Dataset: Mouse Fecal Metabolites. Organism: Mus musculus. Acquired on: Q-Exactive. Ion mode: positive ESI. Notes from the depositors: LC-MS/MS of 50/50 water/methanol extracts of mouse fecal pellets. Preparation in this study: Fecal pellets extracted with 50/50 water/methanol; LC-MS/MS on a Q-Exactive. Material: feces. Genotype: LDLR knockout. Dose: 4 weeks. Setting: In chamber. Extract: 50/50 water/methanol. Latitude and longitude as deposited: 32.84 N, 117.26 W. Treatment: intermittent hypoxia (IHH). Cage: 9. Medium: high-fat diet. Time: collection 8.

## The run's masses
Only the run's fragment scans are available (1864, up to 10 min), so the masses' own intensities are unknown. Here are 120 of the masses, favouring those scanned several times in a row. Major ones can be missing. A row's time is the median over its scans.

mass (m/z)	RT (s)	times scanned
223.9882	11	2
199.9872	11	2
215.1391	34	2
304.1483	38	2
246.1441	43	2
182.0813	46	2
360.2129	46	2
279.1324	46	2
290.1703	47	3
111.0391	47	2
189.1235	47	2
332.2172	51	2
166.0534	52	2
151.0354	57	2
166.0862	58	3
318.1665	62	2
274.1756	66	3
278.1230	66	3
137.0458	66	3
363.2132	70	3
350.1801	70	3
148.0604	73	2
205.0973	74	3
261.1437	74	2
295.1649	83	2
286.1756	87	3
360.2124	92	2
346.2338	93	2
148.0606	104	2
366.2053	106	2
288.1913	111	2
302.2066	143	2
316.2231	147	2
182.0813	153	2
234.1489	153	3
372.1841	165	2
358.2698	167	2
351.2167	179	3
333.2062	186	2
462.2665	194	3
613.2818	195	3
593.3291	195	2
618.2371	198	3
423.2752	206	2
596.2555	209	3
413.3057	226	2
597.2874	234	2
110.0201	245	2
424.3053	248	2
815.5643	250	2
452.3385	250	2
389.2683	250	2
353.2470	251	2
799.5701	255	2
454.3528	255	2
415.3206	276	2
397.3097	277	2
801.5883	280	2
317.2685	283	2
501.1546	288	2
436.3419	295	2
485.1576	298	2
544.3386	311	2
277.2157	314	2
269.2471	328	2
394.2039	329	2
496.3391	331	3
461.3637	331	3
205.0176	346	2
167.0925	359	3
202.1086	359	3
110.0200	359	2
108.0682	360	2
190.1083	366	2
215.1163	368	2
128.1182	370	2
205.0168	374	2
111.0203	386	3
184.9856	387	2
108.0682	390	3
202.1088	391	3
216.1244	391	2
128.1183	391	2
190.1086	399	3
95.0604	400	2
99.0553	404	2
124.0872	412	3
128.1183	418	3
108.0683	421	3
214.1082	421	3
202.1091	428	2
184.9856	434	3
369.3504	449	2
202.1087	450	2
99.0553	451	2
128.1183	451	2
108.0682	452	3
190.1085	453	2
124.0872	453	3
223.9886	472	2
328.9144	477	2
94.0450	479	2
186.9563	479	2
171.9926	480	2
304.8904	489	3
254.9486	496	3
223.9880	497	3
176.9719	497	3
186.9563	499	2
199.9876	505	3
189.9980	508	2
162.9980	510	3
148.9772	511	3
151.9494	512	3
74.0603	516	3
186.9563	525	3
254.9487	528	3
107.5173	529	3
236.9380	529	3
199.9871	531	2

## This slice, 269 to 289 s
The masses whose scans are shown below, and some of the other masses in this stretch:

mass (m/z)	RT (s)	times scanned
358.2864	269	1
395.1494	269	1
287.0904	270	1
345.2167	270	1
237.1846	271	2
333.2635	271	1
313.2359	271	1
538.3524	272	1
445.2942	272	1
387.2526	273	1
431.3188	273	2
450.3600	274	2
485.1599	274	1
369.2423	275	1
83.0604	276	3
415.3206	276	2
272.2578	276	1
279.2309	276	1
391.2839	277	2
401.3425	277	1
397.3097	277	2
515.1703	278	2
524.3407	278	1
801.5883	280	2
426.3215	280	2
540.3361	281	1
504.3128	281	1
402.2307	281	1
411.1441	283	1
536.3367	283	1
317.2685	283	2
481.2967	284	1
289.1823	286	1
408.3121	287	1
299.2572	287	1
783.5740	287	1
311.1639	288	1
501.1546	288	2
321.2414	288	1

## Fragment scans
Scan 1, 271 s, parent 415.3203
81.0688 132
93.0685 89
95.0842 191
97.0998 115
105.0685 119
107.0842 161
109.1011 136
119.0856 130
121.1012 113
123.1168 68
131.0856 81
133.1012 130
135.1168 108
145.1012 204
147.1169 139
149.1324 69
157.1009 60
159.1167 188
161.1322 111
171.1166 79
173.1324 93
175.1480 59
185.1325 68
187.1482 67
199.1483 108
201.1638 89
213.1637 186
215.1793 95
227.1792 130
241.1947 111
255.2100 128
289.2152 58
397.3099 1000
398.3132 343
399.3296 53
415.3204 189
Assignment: Composition C27H43O3+; not identified further. Class: Steroids and steroid derivatives.
Annotated peaks:
  81.0688 C6H9+
  109.1011 C8H13+
  119.0856 C9H11+
  121.1012 C9H13+
  123.1168 C9H15+
  131.0856 C10H11+
  133.1012 C10H13+
  135.1168 C10H15+
  145.1012 C11H13+
  147.1169 C11H15+
  149.1324 C11H17+
  157.1009 C12H13+
  159.1167 C12H15+
  161.1322 C12H17+
  171.1166 C13H15+
  173.1324 C13H17+
  175.1480 C13H19+
  185.1325 C14H17+
  187.1482 C14H19+
  199.1483 C15H19+
  201.1638 C15H21+
  213.1637 C16H21+
  215.1793 C16H23+
  227.1792 C17H23+ (C10H20O3 lost)
  241.1947 C18H25+ (C9H18O3 lost)
  255.2100 C19H27+ (C8H16O3 lost)
  289.2152 C19H29O2+ (C8H14O lost)
  397.3099 C27H41O2+ (H2O lost)
  415.3204 C27H43O3+ precursor

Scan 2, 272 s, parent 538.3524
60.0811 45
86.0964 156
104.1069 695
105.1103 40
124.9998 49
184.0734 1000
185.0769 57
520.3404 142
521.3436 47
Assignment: [M+H]+ of LPC 18:1;O, C26H52NO8P.
Annotated peaks:
  60.0811 C3H10N+
  86.0964 C5H12N+
  104.1069 C5H14NO+
  124.9998 C2H6O4P+
  184.0734 C5H15NO4P+
  520.3404 C26H51NO7P+ (H2O lost)

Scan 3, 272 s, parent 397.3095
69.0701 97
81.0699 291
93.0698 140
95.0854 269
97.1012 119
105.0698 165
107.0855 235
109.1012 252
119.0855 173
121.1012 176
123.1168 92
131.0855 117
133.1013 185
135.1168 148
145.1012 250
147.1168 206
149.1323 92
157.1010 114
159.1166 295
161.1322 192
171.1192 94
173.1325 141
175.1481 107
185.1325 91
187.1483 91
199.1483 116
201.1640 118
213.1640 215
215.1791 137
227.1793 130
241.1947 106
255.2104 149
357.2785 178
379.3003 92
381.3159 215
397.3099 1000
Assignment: Composition C27H41O2+; not identified further. Class: Steroids and steroid derivatives.
Annotated peaks:
  69.0701 C5H9+
  81.0699 C6H9+
  93.0698 C7H9+
  95.0854 C7H11+
  97.1012 C7H13+
  105.0698 C8H9+
  107.0855 C8H11+
  109.1012 C8H13+
  119.0855 C9H11+
  121.1012 C9H13+
  123.1168 C9H15+
  131.0855 C10H11+
  133.1013 C10H13+
  135.1168 C10H15+
  145.1012 C11H13+
  147.1168 C11H15+
  149.1323 C11H17+
  157.1010 C12H13+
  159.1166 C12H15+
  161.1322 C12H17+
  173.1325 C13H17+
  175.1481 C13H19+
  185.1325 C14H17+
  187.1483 C14H19+
  199.1483 C15H19+ (C12H22O2 lost)
  201.1640 C15H21+ (C12H20O2 lost)
  213.1640 C16H21+ (C11H20O2 lost)
  215.1791 C16H23+ (C11H18O2 lost)
  227.1793 C17H23+ (C10H18O2 lost)
  241.1947 C18H25+ (C9H16O2 lost)
  255.2104 C19H27+ (C8H14O2 lost)
  357.2785 C24H37O2+ (C3H4 lost)
  379.3003 C27H39O+ (H2O lost)
  397.3099 C27H41O2+ precursor

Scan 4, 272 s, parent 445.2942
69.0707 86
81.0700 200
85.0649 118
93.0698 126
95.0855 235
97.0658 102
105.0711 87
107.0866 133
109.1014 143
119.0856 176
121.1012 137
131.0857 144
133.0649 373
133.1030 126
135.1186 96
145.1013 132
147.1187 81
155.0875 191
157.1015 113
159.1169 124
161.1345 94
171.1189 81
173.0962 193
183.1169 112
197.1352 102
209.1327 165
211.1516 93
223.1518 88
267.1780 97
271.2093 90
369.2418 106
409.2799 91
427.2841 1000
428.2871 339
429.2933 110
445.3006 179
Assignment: Composition C27H41O5+; not identified further.
Annotated peaks:
  69.0707 C5H9+
  81.0700 C6H9+
  85.0649 C5H9O+
  93.0698 C7H9+
  95.0855 C7H11+
  97.0658 C6H9O+
  107.0866 C8H11+
  109.1014 C8H13+
  119.0856 C9H11+
  121.1012 C9H13+
  131.0857 C10H11+
  133.0649 C9H9O+
  145.1013 C11H13+
  157.1015 C12H13+
  159.1169 C12H15+
  173.0962 C12H13O+
  183.1169 C14H15+
  209.1327 C16H17+
  369.2418 C24H33O3+ (C3H8O2 lost)
  427.2841 C27H39O4+ (H2O lost)

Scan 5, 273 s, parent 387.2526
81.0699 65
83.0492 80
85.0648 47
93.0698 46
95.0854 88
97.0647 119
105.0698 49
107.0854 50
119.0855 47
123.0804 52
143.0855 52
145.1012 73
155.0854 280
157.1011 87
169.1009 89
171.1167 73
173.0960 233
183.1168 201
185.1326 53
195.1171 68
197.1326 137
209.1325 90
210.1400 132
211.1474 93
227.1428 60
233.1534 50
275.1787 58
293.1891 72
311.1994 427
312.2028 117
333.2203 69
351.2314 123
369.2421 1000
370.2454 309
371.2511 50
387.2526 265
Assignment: Composition C24H35O4+; not identified further. Class: Steroids and steroid derivatives.
Annotated peaks:
  81.0699 C6H9+
  83.0492 C5H7O+
  85.0648 C5H9O+
  93.0698 C7H9+
  95.0854 C7H11+
  97.0647 C6H9O+
  105.0698 C8H9+
  107.0854 C8H11+
  119.0855 C9H11+
  123.0804 C8H11O+
  143.0855 C11H11+
  145.1012 C11H13+
  155.0854 C12H11+
  157.1011 C12H13+
  169.1009 C13H13+
  171.1167 C13H15+
  173.0960 C12H13O+
  183.1168 C14H15+
  185.1326 C14H17+
  195.1171 C15H15+ (C9H20O4 lost)
  197.1326 C15H17+ (C9H18O4 lost)
  209.1325 C16H17+ (C8H18O4 lost)
  210.1400 C16H18+•
  211.1474 C16H19+ (C8H16O4 lost)
  227.1428 C16H19O+ (C8H16O3 lost)
  233.1534 C15H21O2+ (C9H14O2 lost)
  275.1787 C21H23+
  293.1891 C21H25O+
  311.1994 C21H27O2+ (C3H8O2 lost)
  333.2203 C24H29O+ (3 H2O lost)
  351.2314 C24H31O2+ (2 H2O lost)
  369.2421 C24H33O3+ (H2O lost)
  387.2526 C24H35O4+ precursor
Chance of each structure:
  12alpha-hydroxy-3-oxochola-4,6-dien-24-oate, CC(CCC(=O)O)C1CCC2C3C=CC4=CC(=O)CCC4(C)C3CC(O)C12C as [M+H]+ 0.30
  7alpha,12alpha-dihydroxy-3-oxochol-4-en-24-oate, CC(CCC(=O)O)C1CCC2C3C(O)CC4=CC(=O)CCC4(C)C3CC(O)C12C as [M+H-H2O]+ 0.05
  none of these 0.65

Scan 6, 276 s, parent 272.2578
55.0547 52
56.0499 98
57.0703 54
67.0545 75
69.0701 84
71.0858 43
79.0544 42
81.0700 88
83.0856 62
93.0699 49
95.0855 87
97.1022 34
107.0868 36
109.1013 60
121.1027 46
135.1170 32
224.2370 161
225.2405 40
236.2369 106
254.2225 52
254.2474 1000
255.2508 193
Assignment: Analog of SPB 17:1;O2; mass difference -14.0157, -CH2. Likely C16H33NO2, observed as [M+H]+. Reads as one CH2 fewer (demethylated form or lower homolog). Treat the relationship as a lead only.
Annotated peaks:
  55.0547 C4H7+
  56.0499 C3H6N+
  57.0703 C4H9+
  67.0545 C5H7+
  69.0701 C5H9+
  71.0858 C5H11+
  79.0544 C6H7+
  81.0700 C6H9+
  83.0856 C6H11+ (C10H23NO2 lost)
  93.0699 C7H9+
  95.0855 C7H11+
  97.1022 C7H13+ (C9H21NO2 lost)
  109.1013 C8H13+
  135.1170 C10H15+
  224.2370 C15H30N+ (CH4O2 lost)
  236.2369 C16H30N+ (2 H2O lost)
  254.2474 C16H32NO+ (H2O lost)

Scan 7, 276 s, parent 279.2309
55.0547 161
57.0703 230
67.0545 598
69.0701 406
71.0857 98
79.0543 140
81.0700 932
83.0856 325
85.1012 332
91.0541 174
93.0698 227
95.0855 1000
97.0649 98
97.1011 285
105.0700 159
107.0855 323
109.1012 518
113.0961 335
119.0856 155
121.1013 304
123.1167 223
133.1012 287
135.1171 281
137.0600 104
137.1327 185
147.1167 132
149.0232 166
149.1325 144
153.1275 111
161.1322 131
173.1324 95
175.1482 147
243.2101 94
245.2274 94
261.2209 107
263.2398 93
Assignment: Composition C18H31O2+; not identified further. Class: Fatty Acyls.
Annotated peaks:
  55.0547 C4H7+
  57.0703 C4H9+
  67.0545 C5H7+
  69.0701 C5H9+
  71.0857 C5H11+
  79.0543 C6H7+
  81.0700 C6H9+ (C12H22O2 lost)
  83.0856 C6H11+ (C12H20O2 lost)
  85.1012 C6H13+ (C12H18O2 lost)
  91.0541 C7H7+ (C11H24O2 lost)
  93.0698 C7H9+ (C11H22O2 lost)
  95.0855 C7H11+ (C11H20O2 lost)
  97.0649 C6H9O+ (C12H22O lost)
  97.1011 C7H13+ (C11H18O2 lost)
  105.0700 C8H9+ (C10H22O2 lost)
  107.0855 C8H11+ (C10H20O2 lost)
  109.1012 C8H13+ (C10H18O2 lost)
  113.0961 C7H13O+ (C11H18O lost)
  119.0856 C9H11+ (C9H20O2 lost)
  121.1013 C9H13+ (C9H18O2 lost)
  123.1167 C9H15+ (C9H16O2 lost)
  133.1012 C10H13+ (C8H18O2 lost)
  135.1171 C10H15+ (C8H16O2 lost)
  137.0600 C8H9O2+ (C10H22 lost)
  137.1327 C10H17+ (C8H14O2 lost)
  147.1167 C11H15+ (C7H16O2 lost)
  149.1325 C11H17+ (C7H14O2 lost)
  153.1275 C10H17O+ (C8H14O lost)
  161.1322 C12H17+ (C6H14O2 lost)
  175.1482 C13H19+ (C5H12O2 lost)
  243.2101 C18H27+ (2 H2O lost)
  261.2209 C18H29O+ (H2O lost)

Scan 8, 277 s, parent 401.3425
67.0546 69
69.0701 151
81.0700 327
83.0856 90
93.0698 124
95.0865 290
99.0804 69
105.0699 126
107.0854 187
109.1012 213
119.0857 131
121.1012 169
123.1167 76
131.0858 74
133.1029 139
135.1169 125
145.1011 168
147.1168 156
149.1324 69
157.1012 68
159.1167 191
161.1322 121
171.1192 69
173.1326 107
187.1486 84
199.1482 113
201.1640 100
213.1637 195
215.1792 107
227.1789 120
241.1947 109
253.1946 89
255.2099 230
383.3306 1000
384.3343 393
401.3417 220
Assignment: Composition C27H45O2+; not identified further. Class: Steroids and steroid derivatives.
Annotated peaks:
  67.0546 C5H7+
  69.0701 C5H9+
  81.0700 C6H9+
  83.0856 C6H11+
  93.0698 C7H9+
  95.0865 C7H11+
  99.0804 C6H11O+
  105.0699 C8H9+
  107.0854 C8H11+
  109.1012 C8H13+
  119.0857 C9H11+
  121.1012 C9H13+
  123.1167 C9H15+
  131.0858 C10H11+
  135.1169 C10H15+
  145.1011 C11H13+
  147.1168 C11H15+
  149.1324 C11H17+
  157.1012 C12H13+
  159.1167 C12H15+
  161.1322 C12H17+
  173.1326 C13H17+
  187.1486 C14H19+
  199.1482 C15H19+
  201.1640 C15H21+
  213.1637 C16H21+ (C11H24O2 lost)
  215.1792 C16H23+ (C11H22O2 lost)
  227.1789 C17H23+ (C10H22O2 lost)
  241.1947 C18H25+ (C9H20O2 lost)
  255.2099 C19H27+ (C8H18O2 lost)
  383.3306 C27H43O+ (H2O lost)
  401.3417 C27H45O2+ precursor
Chance of each structure:
  5beta-cholestane-3alpha,7alpha,12alpha,26-tetrol, CC(CO)CCCC(C)C1CCC2C3C(O)CC4CC(O)CCC4(C)C3CC(O)C12C as [M+H-2H2O]+ 0.07
  cholesta-5,7-dien-3beta,25-diol, CC(CCCC(C)(C)O)C1CCC2C3=CC=C4CC(O)CCC4(C)C3CCC21C as [M+H]+ 0.07
  none of these 0.86

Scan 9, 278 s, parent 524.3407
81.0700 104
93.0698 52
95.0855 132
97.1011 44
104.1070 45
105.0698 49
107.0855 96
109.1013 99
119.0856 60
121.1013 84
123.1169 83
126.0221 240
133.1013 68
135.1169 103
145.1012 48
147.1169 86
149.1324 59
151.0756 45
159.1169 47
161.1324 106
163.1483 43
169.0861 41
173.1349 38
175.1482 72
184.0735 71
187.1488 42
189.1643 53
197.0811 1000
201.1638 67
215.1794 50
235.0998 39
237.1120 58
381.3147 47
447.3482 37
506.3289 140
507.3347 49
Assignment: Composition C29H50NO5S+; not identified further. Class: Steroids and steroid derivatives.
Annotated peaks:
  81.0700 C6H9+
  93.0698 C7H9+
  95.0855 C7H11+
  97.1011 C7H13+
  104.1070 C5H14NO+
  105.0698 C8H9+
  107.0855 C8H11+
  109.1013 C8H13+
  119.0856 C9H11+
  121.1013 C9H13+
  123.1169 C9H15+
  126.0221 C2H8NO3S+
  133.1013 C10H13+
  135.1169 C10H15+
  145.1012 C11H13+
  147.1169 C11H15+
  149.1324 C11H17+
  151.0756 C9H11O2+
  159.1169 C12H15+
  161.1324 C12H17+
  163.1483 C12H19+
  169.0861 C9H13O3+
  175.1482 C13H19+
  187.1488 C14H19+
  189.1643 C14H21+
  197.0811 C10H13O4+
  201.1638 C15H21+
  215.1794 C16H23+
  237.1120 C13H17O4+
  381.3147 C27H41O+
  506.3289 C29H48NO4S+ (H2O lost)

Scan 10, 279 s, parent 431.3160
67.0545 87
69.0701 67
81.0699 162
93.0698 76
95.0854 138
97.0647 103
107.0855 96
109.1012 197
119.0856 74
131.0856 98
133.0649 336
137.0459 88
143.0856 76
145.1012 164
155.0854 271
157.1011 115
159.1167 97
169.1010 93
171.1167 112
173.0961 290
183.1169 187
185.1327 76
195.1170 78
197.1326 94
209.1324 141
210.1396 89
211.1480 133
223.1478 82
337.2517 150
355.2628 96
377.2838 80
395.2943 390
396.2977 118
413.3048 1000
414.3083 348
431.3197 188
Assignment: Composition C27H43O4+; not identified further.
Annotated peaks:
  67.0545 C5H7+
  69.0701 C5H9+
  81.0699 C6H9+
  93.0698 C7H9+
  95.0854 C7H11+
  97.0647 C6H9O+
  107.0855 C8H11+
  109.1012 C8H13+
  119.0856 C9H11+
  131.0856 C10H11+
  133.0649 C9H9O+
  143.0856 C11H11+
  145.1012 C11H13+
  155.0854 C12H11+
  157.1011 C12H13+
  159.1167 C12H15+
  169.1010 C13H13+
  171.1167 C13H15+
  173.0961 C12H13O+
  183.1169 C14H15+
  185.1327 C14H17+
  195.1170 C15H15+
  197.1326 C15H17+
  209.1324 C16H17+
  211.1480 C16H19+
  223.1478 C17H19+
  337.2517 C24H33O+
  355.2628 C24H35O2+ (C3H8O2 lost)
  377.2838 C27H37O+ (3 H2O lost)
  395.2943 C27H39O2+ (2 H2O lost)
  413.3048 C27H41O3+ (H2O lost)
  431.3197 C27H43O4+ precursor

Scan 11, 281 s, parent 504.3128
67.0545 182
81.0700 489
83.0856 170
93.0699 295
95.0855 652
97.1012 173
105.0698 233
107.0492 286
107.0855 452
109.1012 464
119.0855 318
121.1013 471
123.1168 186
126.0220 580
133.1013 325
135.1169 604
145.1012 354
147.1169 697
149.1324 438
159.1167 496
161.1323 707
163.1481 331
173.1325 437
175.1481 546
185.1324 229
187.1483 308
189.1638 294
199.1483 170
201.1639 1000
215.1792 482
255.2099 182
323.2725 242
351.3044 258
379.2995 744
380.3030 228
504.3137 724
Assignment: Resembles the [M+H-2H2O]+ spectrum of Tauro-Obeticholic acid (CCC1C(O)C2C3CCC(C(C)CCC(=O)NCCS(=O)(=O)O)C3(C)CCC2C2(C)CCC(O)CC12, m/z 492.3142); the precursor differs by +C. That gives C29H46NO4S+. The link is tentative.
Annotated peaks:
  67.0545 C5H7+
  81.0700 C6H9+
  83.0856 C6H11+
  93.0699 C7H9+
  95.0855 C7H11+
  105.0698 C8H9+
  107.0855 C8H11+
  109.1012 C8H13+
  119.0855 C9H11+
  121.1013 C9H13+
  123.1168 C9H15+
  126.0220 C2H8NO3S+
  133.1013 C10H13+
  135.1169 C10H15+
  145.1012 C11H13+
  147.1169 C11H15+
  149.1324 C11H17+
  159.1167 C12H15+
  161.1323 C12H17+
  163.1481 C12H19+
  173.1325 C13H17+
  175.1481 C13H19+
  185.1324 C14H17+
  187.1483 C14H19+
  189.1638 C14H21+
  199.1483 C15H19+
  201.1639 C15H21+
  215.1792 C16H23+
  255.2099 C19H27+
  379.2995 C27H39O+ (C2H7NO3S lost)
  504.3137 C29H46NO4S+ precursor

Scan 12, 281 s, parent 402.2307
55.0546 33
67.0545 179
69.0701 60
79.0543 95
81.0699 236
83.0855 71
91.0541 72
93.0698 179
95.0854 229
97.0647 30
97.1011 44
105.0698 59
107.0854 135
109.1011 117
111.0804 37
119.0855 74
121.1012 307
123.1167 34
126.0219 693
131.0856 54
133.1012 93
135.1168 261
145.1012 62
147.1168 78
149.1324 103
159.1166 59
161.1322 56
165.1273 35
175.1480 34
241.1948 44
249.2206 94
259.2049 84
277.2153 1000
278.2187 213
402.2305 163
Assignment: A weak lead: FA 18:3;O amide of taurine, C20H35NO5S, [M+H]+.
Annotated peaks:
  67.0545 C5H7+
  69.0701 C5H9+
  79.0543 C6H7+
  81.0699 C6H9+
  83.0855 C6H11+
  91.0541 C7H7+
  93.0698 C7H9+
  95.0854 C7H11+
  97.1011 C7H13+
  105.0698 C8H9+
  107.0854 C8H11+
  109.1011 C8H13+
  119.0855 C9H11+
  121.1012 C9H13+
  126.0219 C2H8NO3S+
  131.0856 C10H11+
  133.1012 C10H13+
  135.1168 C10H15+
  145.1012 C11H13+
  147.1168 C11H15+
  149.1324 C11H17+
  159.1166 C12H15+
  161.1322 C12H17+
  241.1948 C18H25+
  249.2206 C17H29O+ (C3H7NO4S lost)
  259.2049 C18H27O+
  277.2153 C18H29O2+ (C2H7NO3S lost)
  402.2305 C20H36NO5S+ precursor

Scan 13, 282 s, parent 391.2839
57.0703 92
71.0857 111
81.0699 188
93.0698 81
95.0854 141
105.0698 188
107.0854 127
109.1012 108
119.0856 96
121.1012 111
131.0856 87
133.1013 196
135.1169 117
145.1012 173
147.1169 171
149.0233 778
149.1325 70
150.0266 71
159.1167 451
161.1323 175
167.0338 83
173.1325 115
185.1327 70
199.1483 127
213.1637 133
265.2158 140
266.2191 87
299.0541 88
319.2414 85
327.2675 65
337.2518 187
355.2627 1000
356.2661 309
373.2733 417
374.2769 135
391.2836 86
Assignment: Composition C24H39O4+; not identified further. Class: Steroids and steroid derivatives.
Annotated peaks:
  57.0703 C4H9+
  71.0857 C5H11+
  81.0699 C6H9+
  93.0698 C7H9+
  95.0854 C7H11+
  105.0698 C8H9+
  107.0854 C8H11+
  109.1012 C8H13+
  119.0856 C9H11+
  121.1012 C9H13+
  131.0856 C10H11+
  133.1013 C10H13+
  135.1169 C10H15+
  145.1012 C11H13+
  147.1169 C11H15+
  149.0233 C8H5O3+
  149.1325 C11H17+
  159.1167 C12H15+
  161.1323 C12H17+
  167.0338 C8H7O4+
  173.1325 C13H17+
  185.1327 C14H17+
  199.1483 C15H19+ (C9H20O4 lost)
  213.1637 C16H21+ (C8H18O4 lost)
  265.2158 C17H29O2+ (C7H10O2 lost)
  319.2414 C24H31+
  327.2675 C23H35O+ (CH2O2 + H2O lost)
  337.2518 C24H33O+ (3 H2O lost)
  355.2627 C24H35O2+ (2 H2O lost)
  373.2733 C24H37O3+ (H2O lost)
  391.2836 C24H39O4+ precursor

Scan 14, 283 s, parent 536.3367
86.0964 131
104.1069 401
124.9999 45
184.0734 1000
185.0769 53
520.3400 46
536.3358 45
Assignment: A weak lead: LPC 18:2;O, C26H50NO8P, [M+H]+.
Annotated peaks:
  86.0964 C5H12N+
  104.1069 C5H14NO+
  124.9999 C2H6O4P+
  184.0734 C5H15NO4P+
  536.3358 C26H51NO8P+ precursor

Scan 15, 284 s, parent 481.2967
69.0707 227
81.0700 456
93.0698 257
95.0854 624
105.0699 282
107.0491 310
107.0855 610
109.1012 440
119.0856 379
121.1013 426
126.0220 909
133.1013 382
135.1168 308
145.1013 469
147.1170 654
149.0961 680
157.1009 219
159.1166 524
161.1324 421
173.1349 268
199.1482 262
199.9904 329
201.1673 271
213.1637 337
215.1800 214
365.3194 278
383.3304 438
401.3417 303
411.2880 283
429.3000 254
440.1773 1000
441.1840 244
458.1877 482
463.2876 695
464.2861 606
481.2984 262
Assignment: Best ion formula, uncertain: C27H45O5S+. This spectrum alone may not be enough to confirm it.
Annotated peaks:
  69.0707 C5H9+
  81.0700 C6H9+
  93.0698 C7H9+
  95.0854 C7H11+
  105.0699 C8H9+
  107.0491 C7H7O+
  107.0855 C8H11+
  109.1012 C8H13+
  119.0856 C9H11+
  121.1013 C9H13+
  133.1013 C10H13+
  135.1168 C10H15+
  145.1013 C11H13+
  147.1170 C11H15+
  149.0961 C10H13O+
  157.1009 C12H13+
  159.1166 C12H15+
  161.1324 C12H17+
  173.1349 C10H21S+
  199.1482 C15H19+
  201.1673 C12H25S+
  213.1637 C16H21+
  215.1800 C16H23+
  383.3304 C27H43O+ (H2O4S lost)
  401.3417 C27H45O2+ (SO3 lost)
  411.2880 C27H39O3+
  429.3000 C27H41O4+
  463.2876 C27H43O4S+ (H2O lost)
  481.2984 C27H45O5S+ precursor

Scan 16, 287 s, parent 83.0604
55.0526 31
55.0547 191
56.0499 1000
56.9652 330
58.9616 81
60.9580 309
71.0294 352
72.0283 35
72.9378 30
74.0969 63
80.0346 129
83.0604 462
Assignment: Composition C4H7N2+; not identified further. A better scan would help confirm this.

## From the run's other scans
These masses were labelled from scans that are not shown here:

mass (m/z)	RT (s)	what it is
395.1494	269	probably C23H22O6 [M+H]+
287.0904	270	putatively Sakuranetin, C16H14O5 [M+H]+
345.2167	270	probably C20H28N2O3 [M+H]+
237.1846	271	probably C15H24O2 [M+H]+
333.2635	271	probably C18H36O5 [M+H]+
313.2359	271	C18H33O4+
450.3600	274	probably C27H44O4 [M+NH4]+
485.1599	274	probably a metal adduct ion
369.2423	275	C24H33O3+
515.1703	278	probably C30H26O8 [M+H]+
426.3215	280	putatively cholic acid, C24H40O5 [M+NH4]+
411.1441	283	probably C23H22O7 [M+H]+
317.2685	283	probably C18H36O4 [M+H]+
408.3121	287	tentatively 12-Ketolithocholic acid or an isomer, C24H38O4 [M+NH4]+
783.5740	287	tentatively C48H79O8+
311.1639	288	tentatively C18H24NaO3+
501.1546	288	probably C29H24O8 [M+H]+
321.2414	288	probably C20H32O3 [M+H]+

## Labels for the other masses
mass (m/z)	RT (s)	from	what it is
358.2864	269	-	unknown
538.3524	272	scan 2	LPC 18:1;O, C26H52NO8P [M+H]+
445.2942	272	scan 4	C27H41O5+
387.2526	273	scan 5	C24H35O4+
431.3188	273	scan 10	C27H43O4+
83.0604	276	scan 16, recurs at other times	probably C4H7N2+ (perhaps background, or a peak's tail)
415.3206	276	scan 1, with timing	probably [M+H-H2O]+ of the molecule that gives 450.3600 (C27H44O4)
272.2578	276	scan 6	probably C16H33NO2 [M+H]+
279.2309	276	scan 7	C18H31O2+
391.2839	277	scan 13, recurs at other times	C24H39O4+ (perhaps background, or a peak's tail)
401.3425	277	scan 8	C27H45O2+
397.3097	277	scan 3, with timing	probably [M+H-2H2O]+ of the molecule that gives 450.3600 (C27H44O4)
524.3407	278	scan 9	C29H50NO5S+
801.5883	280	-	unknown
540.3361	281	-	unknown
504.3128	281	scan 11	C29H46NO4S+
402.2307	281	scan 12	tentatively FA 18:3;O amide of taurine, C20H35NO5S [M+H]+
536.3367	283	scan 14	tentatively LPC 18:2;O, C26H50NO8P [M+H]+
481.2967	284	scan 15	tentatively C27H45O5S+
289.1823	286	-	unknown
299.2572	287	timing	probably [M+H-H2O]+ of the molecule that gives 317.2685 (C18H36O4)

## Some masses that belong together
- At 274 s, 3 masses probably come from one molecule, C27H44O4: 450.3600 [M+NH4]+, 415.3206 [M+H-H2O]+ and 397.3097 [M+H-2H2O]+.
- At 283 s, 2 masses probably come from one molecule, C18H36O4: 317.2685 [M+H]+ and 299.2572 [M+H-H2O]+.